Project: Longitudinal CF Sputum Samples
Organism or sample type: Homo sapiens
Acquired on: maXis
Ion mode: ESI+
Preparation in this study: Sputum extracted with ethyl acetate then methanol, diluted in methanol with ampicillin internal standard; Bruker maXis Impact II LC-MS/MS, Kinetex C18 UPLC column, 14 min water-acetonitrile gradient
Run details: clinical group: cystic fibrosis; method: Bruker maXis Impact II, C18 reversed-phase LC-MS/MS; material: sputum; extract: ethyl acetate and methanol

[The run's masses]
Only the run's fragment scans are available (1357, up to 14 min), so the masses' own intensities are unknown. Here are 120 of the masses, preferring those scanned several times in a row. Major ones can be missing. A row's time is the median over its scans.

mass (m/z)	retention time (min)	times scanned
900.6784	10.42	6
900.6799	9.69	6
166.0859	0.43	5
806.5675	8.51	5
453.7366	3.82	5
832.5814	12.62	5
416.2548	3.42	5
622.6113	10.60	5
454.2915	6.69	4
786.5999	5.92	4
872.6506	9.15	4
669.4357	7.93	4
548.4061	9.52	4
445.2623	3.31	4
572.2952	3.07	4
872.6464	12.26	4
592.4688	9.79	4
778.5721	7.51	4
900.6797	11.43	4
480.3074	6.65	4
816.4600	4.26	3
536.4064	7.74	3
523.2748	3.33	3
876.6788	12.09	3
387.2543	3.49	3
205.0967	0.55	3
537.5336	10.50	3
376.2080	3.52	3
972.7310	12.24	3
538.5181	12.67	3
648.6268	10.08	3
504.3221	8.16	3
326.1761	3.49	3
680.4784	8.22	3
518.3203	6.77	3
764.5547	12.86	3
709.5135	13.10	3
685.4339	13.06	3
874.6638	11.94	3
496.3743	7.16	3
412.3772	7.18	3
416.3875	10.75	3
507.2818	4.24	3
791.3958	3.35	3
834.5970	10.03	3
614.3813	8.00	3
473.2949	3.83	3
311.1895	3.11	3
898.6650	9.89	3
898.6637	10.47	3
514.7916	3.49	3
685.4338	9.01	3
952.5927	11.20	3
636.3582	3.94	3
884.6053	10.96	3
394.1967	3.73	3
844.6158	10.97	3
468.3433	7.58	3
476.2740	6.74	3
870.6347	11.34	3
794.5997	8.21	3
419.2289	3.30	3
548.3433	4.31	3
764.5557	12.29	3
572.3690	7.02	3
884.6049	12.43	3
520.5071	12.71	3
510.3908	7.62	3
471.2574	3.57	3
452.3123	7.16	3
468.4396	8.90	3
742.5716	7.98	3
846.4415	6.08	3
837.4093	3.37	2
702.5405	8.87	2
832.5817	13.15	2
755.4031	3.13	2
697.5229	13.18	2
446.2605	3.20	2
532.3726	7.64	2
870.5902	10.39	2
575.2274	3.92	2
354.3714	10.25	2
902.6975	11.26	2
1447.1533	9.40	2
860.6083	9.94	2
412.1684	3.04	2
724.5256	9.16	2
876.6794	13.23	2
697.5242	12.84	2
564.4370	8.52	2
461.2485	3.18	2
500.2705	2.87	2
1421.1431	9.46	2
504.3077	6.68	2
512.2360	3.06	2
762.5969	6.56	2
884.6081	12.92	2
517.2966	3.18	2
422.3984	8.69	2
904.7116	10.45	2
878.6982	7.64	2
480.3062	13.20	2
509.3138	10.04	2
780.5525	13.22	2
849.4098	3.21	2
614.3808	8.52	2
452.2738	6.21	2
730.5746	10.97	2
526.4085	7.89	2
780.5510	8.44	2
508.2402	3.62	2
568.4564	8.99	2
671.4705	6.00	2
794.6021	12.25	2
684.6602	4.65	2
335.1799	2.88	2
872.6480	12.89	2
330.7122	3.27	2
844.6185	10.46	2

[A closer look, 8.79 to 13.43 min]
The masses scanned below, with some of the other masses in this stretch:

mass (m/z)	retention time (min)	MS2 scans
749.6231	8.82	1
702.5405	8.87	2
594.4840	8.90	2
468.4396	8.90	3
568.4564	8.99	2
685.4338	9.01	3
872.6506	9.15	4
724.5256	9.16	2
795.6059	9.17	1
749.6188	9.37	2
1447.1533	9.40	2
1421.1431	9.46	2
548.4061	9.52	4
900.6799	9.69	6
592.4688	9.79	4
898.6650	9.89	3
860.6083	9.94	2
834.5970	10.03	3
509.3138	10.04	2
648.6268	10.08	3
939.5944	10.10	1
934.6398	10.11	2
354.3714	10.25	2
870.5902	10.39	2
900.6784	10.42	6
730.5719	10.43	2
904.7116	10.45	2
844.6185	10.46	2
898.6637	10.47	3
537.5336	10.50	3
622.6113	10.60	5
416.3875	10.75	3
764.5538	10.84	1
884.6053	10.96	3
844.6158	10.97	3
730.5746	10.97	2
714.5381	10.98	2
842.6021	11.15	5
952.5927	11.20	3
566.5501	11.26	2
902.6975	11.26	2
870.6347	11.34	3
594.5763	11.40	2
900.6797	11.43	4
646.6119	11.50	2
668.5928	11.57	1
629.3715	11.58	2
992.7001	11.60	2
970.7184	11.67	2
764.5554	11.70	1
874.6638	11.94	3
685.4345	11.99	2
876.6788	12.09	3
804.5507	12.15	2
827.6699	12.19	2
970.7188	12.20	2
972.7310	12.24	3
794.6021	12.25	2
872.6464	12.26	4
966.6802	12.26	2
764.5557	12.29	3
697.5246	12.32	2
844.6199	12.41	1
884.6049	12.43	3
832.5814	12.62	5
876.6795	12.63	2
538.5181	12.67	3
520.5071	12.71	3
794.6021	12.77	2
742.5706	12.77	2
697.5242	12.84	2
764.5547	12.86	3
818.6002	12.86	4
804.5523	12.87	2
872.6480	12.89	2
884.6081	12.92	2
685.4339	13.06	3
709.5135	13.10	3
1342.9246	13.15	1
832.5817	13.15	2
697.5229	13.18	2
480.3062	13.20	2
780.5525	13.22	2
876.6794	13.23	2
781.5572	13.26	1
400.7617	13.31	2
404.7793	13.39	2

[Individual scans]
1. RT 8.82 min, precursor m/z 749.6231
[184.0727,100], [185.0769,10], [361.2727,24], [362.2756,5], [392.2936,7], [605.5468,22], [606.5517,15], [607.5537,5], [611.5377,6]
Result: A weak lead: PC O-34:0, C42H86NO7P, [M+H]+. The selected precursor is its M+1 isotope peak. Estimated probability 0.66.

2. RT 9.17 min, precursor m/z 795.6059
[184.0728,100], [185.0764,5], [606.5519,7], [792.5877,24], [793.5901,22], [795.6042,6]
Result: A weak lead: PC O-38:5, C46H84NO7P, [M+H]+. The selected precursor is its M+1 isotope peak. Estimated probability 0.63.

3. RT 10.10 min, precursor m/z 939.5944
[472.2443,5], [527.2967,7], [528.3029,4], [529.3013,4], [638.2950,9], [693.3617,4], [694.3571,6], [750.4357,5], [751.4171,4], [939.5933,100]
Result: Best ion formula, uncertain: C56H84NaO10+. This ion alone may not settle the call.

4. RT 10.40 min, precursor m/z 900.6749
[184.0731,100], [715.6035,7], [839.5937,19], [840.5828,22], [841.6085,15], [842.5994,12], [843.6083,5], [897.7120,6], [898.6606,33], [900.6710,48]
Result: A weak lead: PC 46:7, C54H94NO8P, [M+H-H2O]+. The selected precursor is its M+2 isotope peak. Estimated probability 0.52.

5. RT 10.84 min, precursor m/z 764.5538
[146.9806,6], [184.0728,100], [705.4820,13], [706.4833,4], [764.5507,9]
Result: Best ion formula, uncertain: C42H80NNaO7P+. Estimated probability 0.64.
Peak formulas, by exact mass: 764.5507 C42H80NNaO7P+ precursor; 705.4820 C39H71NaO7P+ (loss of C3H9N); 146.9806 C2H5NaO4P+

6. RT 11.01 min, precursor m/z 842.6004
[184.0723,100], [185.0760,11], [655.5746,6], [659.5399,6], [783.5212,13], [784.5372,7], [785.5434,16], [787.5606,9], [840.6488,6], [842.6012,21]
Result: Best ion formula, uncertain: C48H86NNaO7P+. This ion alone may not settle the call. Estimated probability 0.82.
Peak formulas, by exact mass: 842.6012 C48H86NNaO7P+ precursor; 785.5434 C45H79NaO7P+ (loss of C3H7N)

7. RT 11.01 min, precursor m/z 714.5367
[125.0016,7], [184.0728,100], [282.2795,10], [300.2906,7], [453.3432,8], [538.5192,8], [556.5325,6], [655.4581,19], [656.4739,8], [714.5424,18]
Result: Best ion formula, uncertain: C38H78NNaO7P+. This ion alone may not settle the call. Estimated probability 0.89.
Peak formulas, by exact mass: 714.5424 C38H78NNaO7P+ precursor; 538.5192 C34H68NO3+

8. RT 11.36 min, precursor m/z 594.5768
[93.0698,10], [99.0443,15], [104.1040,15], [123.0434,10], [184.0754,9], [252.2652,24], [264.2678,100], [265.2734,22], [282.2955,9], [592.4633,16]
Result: Low-mass fragments fit 123.0434 C7H7O2+, 93.0698 C7H9+. Formula: undetermined. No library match.

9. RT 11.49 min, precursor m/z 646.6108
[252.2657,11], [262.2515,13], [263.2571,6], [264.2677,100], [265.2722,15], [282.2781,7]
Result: ceramide; Cer 18:1;O2/24:2; C42H79NO3; [M+H]+. Double-bond positions are not determined.
Peak formulas, by exact mass: 282.2781 C18H36NO+; 264.2677 C18H34N+; 262.2515 C18H32N+

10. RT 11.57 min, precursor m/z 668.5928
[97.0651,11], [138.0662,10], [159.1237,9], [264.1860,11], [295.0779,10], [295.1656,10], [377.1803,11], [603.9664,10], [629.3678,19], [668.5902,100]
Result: Elutes with scan 9, and the two masses fit one molecule, C42H79NO3, as [M+H]+ there and [M+Na]+ here. So this ion is probably C42H79NNaO3+.

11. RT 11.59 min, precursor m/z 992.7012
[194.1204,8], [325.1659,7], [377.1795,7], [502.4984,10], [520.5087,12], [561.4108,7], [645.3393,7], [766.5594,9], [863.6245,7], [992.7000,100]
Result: Best ion formula, uncertain: C54H99NNaO13+. This ion alone may not settle the call.

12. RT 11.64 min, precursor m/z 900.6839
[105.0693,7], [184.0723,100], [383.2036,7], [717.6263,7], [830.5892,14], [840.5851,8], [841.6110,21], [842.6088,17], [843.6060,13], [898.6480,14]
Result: Precursor loses C3H9N to 841.6110. Low-mass fragments fit 105.0693 C8H9+. Formula: undetermined. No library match.

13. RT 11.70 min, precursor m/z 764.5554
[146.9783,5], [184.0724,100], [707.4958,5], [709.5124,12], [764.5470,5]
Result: Best ion formula, uncertain: C42H80NNaO7P+. Estimated probability 0.64.
Peak formulas, by exact mass: 764.5470 C42H80NNaO7P+ precursor; 707.4958 C39H73NaO7P+ (loss of C3H7N)

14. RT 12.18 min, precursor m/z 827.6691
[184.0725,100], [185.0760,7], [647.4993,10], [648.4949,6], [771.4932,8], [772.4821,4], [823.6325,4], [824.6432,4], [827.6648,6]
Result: A weak lead: PC O-40:3, C48H92NO7P, [M+H]+. The selected precursor is its M+1 isotope peak. Estimated probability 0.63.

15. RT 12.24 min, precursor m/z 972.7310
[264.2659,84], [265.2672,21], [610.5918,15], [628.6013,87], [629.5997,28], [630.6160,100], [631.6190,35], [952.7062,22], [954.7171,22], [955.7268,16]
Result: Ion C54H102NO13+, likely [M+H]+ of C54H101NO13; structure open. Estimated probability 0.90. Likely class: Sphingolipids.
Peak formulas, by exact mass: 955.7268 C54H101NO12+•; 630.6160 C42H80NO2+; 628.6013 C42H78NO2+; 610.5918 C42H76NO+

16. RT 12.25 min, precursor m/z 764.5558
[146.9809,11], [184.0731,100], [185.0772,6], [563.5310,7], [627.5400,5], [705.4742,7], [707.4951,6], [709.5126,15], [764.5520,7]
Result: A weak lead: PC O-36:6, C44H78NO7P, [M+H]+. This scan alone may not settle the call. Estimated probability 0.67.
Peak formulas, by exact mass: 764.5520 C44H79NO7P+ precursor; 709.5126 C41H74O7P+ (loss of C3H5N)

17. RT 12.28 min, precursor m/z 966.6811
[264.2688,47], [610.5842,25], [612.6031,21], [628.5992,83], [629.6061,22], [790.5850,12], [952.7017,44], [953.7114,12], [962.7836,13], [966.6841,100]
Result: A weak lead: Hex2Cer 42:5;O2, C54H95NO13, [M+H]+. This scan alone may not settle the call. Estimated probability 0.56.
Peak formulas, by exact mass: 966.6841 C54H96NO13+ precursor; 629.6061 C39H81O5+; 628.5992 C42H78NO2+

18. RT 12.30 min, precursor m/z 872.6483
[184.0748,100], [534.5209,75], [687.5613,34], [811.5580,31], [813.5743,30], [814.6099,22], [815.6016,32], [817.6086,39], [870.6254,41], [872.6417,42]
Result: Best ion formula, uncertain: C50H92NNaO7P+. This ion alone may not settle the call. Estimated probability 0.79.
Peak formulas, by exact mass: 872.6417 C50H92NNaO7P+ precursor; 817.6086 C49H86O7P+; 813.5743 C47H83NaO7P+ (loss of C3H9N); 534.5209 C33H69NNaO2+

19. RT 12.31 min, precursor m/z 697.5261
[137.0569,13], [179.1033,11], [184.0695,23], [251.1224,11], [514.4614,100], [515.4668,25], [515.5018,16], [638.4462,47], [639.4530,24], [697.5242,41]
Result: Best ion formula, uncertain: C39H74N2O6P+.

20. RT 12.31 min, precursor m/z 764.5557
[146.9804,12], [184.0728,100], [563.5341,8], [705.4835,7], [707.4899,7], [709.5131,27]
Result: Best ion formula, uncertain: C42H80NNaO7P+. Estimated probability 0.64.
Peak formulas, by exact mass: 563.5341 C35H72NaO3+; 146.9804 C2H5NaO4P+

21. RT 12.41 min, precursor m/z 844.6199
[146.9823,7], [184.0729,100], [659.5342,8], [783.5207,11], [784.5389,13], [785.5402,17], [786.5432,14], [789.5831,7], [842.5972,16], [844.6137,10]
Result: Best ion formula, uncertain: C50H87NO7P+. This scan alone may not settle the call. Estimated probability 0.72.
Peak formulas, by exact mass: 844.6137 C50H87NO7P+ precursor; 786.5432 C46H77NO7P+ (loss of C4H10); 784.5389 C47H77O7P+•; 659.5342 C38H76O6P+

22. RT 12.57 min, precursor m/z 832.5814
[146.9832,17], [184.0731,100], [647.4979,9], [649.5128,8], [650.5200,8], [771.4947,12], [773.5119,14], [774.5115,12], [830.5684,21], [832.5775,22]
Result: Probably PC 40:7, C48H82NO8P, as [M+H]+. Estimated probability 0.74.
Peak formulas, by exact mass: 832.5775 C48H83NO8P+ precursor; 649.5128 C36H74O7P+; 647.4979 C36H72O7P+; 146.9832 C4H4O4P+

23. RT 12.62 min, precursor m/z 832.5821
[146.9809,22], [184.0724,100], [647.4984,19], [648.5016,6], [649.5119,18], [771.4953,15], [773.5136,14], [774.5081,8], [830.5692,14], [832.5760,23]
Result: Best ion formula, uncertain: C46H84NNaO8P+. Estimated probability 0.61. Likely class: Glycerophospholipids.
Peak formulas, by exact mass: 146.9809 C2H5NaO4P+

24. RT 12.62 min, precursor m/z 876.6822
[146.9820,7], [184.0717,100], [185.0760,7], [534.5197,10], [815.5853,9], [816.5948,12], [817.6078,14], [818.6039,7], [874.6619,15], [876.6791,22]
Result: Best ion formula, uncertain: C52H95NO7P+. This scan alone may not settle the call. Estimated probability 0.73.
Peak formulas, by exact mass: 876.6791 C52H95NO7P+ precursor; 818.6039 C48H85NO7P+ (loss of C4H10); 817.6078 C49H86O7P+ (loss of C3H9N)

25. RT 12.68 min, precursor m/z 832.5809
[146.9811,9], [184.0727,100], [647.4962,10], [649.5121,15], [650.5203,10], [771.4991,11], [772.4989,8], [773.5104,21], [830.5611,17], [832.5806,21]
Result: Probably PC 40:7, C48H82NO8P, as [M+H]+. Estimated probability 0.74.
Peak formulas, by exact mass: 832.5806 C48H83NO8P+ precursor; 773.5104 C45H74O8P+ (loss of C3H9N)

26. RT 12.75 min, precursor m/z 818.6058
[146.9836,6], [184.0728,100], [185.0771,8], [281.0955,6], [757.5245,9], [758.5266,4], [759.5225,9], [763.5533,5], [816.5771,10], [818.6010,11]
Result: Probably PC O-40:7, C48H84NO7P, as [M+H]+. This scan alone may not settle the call. Estimated probability 0.76.
Peak formulas, by exact mass: 818.6010 C48H85NO7P+ precursor; 281.0955 C21H13O+; 146.9836 C4H4O4P+

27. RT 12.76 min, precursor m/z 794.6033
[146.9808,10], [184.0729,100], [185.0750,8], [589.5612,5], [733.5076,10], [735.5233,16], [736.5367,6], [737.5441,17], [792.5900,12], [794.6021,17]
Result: Ion C46H85NO7P+, likely [M+H]+ of C46H84NO7P; structure open. Estimated probability 0.78. Likely class: Glycerophospholipids. This scan alone may not settle the call.
Peak formulas, by exact mass: 794.6021 C46H85NO7P+ precursor; 737.5441 C43H78O7P+ (loss of C3H7N)

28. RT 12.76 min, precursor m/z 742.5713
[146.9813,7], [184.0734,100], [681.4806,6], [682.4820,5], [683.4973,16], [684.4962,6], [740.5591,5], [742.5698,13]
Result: Probably PC O-34:3, C42H80NO7P, as [M+H]+. Estimated probability 0.77.
Peak formulas, by exact mass: 742.5698 C42H81NO7P+ precursor; 684.4962 C38H71NO7P+ (loss of C4H10); 683.4973 C39H72O7P+ (loss of C3H9N)

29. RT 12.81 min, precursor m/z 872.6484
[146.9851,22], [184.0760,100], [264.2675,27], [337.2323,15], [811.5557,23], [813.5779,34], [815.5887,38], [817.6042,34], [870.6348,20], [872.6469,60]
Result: Best ion formula, uncertain: C52H91NO7P+. This scan alone may not settle the call. Estimated probability 0.68.
Peak formulas, by exact mass: 872.6469 C52H91NO7P+ precursor; 813.5779 C49H82O7P+ (loss of C3H9N); 264.2675 C18H34N+

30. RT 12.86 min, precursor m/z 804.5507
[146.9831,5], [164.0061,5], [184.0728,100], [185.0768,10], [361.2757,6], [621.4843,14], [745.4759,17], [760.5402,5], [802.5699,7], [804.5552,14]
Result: Probably PC 38:7, C46H78NO8P, as [M+H]+. Estimated probability 0.89.
Peak formulas, by exact mass: 804.5552 C46H79NO8P+ precursor; 745.4759 C43H70O8P+ (loss of C3H9N); 146.9831 C4H4O4P+

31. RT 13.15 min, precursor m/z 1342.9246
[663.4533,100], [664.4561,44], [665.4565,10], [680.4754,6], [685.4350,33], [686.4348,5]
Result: Best ion formula, uncertain: C84H130NO8P2+. This ion alone may not settle the call. Much of the strong signal is not assigned to this ion.

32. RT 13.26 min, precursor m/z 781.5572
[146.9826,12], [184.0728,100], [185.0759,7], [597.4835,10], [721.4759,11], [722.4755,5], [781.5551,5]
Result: A weak lead: PC 36:5, C44H78NO8P, [M+H]+. The selected precursor is its M+1 isotope peak. Estimated probability 0.67.

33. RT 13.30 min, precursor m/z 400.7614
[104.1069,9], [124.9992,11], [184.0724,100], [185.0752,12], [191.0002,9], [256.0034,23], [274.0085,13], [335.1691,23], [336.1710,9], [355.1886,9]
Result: Low-mass fragments fit 104.1069 C5H14NO+. Formula: undetermined. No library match.

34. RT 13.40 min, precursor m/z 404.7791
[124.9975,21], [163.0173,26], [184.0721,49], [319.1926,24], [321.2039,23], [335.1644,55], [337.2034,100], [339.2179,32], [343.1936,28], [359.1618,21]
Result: Formula: undetermined. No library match.

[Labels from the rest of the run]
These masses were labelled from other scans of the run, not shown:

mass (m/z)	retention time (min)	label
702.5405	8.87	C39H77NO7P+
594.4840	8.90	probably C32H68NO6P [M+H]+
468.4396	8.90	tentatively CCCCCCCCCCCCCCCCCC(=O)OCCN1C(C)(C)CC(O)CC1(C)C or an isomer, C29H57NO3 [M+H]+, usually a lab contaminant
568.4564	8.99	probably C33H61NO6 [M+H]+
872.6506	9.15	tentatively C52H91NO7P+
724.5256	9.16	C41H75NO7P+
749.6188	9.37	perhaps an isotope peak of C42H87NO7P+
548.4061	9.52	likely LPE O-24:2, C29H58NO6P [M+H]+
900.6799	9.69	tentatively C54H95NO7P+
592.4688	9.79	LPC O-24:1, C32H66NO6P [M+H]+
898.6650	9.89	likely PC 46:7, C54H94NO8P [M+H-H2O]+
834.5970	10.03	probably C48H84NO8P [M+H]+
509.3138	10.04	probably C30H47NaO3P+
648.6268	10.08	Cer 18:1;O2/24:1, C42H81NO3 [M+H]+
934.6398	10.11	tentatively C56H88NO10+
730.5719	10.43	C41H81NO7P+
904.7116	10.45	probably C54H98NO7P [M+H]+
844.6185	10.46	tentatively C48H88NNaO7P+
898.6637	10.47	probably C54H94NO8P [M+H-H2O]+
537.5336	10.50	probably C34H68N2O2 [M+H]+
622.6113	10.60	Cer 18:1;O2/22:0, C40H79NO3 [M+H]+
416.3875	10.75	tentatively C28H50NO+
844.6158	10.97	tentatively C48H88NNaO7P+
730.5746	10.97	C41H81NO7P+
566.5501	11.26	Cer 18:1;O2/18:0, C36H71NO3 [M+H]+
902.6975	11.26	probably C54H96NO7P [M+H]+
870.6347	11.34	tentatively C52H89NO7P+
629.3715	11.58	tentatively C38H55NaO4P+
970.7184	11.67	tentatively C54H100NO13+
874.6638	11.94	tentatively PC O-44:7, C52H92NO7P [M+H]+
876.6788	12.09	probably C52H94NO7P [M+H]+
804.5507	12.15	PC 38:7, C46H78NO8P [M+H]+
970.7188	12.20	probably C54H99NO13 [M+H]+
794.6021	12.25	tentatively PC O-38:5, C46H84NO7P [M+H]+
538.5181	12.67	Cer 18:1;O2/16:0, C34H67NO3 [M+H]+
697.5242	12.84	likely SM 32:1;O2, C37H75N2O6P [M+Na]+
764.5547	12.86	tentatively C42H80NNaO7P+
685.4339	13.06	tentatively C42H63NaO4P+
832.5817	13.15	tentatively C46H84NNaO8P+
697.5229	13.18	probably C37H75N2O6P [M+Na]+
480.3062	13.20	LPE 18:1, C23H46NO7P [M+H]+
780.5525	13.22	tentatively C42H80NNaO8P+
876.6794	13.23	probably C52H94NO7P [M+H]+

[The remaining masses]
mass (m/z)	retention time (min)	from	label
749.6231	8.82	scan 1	perhaps an isotope peak of C42H87NO7P+
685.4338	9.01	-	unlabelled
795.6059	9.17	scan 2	perhaps an isotope peak of C46H85NO7P+
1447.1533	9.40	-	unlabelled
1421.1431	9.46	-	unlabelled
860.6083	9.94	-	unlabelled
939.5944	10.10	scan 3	tentatively C56H84NaO10+
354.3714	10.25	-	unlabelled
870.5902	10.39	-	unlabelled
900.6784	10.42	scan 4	perhaps an isotope peak of C54H93NO7P+
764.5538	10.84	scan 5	tentatively C42H80NNaO7P+
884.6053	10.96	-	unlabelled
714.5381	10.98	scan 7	tentatively C38H78NNaO7P+
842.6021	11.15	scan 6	tentatively C48H86NNaO7P+
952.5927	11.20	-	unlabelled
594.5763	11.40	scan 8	unlabelled
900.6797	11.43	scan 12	unlabelled
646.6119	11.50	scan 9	Cer 18:1;O2/24:2, C42H79NO3 [M+H]+
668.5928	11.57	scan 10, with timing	probably [M+Na]+ of the molecule that gives 646.6119 (Cer 18:1;O2/24:2)
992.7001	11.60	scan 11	tentatively C54H99NNaO13+
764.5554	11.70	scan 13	tentatively C42H80NNaO7P+
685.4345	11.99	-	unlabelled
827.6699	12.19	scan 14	perhaps an isotope peak of C48H93NO7P+
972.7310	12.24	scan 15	probably C54H101NO13 [M+H]+
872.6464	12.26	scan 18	tentatively C50H92NNaO7P+
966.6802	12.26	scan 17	tentatively Hex2Cer 42:5;O2, C54H95NO13 [M+H]+
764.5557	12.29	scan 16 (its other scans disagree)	tentatively PC O-36:6, C44H78NO7P [M+H]+
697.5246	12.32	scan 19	tentatively C39H74N2O6P+
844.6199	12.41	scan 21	tentatively C50H87NO7P+
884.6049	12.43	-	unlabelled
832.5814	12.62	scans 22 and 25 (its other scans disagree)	likely PC 40:7, C48H82NO8P [M+H]+
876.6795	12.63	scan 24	tentatively C52H95NO7P+
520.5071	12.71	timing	probably [M+H-H2O]+ of the molecule that gives 538.5181 (Cer 18:1;O2/16:0)
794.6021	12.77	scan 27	probably C46H84NO7P [M+H]+
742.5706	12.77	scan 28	likely PC O-34:3, C42H80NO7P [M+H]+
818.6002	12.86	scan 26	likely PC O-40:7, C48H84NO7P [M+H]+
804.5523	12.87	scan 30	likely PC 38:7, C46H78NO8P [M+H]+
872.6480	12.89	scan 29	tentatively C52H91NO7P+
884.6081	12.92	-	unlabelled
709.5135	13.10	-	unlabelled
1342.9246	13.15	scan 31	tentatively C84H130NO8P2+ (the spectrum may be mixed)
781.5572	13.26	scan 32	perhaps an isotope peak of C44H79NO8P+
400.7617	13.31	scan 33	unlabelled
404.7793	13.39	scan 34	unlabelled

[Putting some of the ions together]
- At 11.50 min, 2 masses probably come from one molecule, Cer 18:1;O2/24:2 (C42H79NO3): 646.6119 [M+H]+ and 668.5928 [M+Na]+.
- At 12.67 min, 2 masses probably come from one molecule, Cer 18:1;O2/16:0 (C34H67NO3): 538.5181 [M+H]+ and 520.5071 [M+H-H2O]+.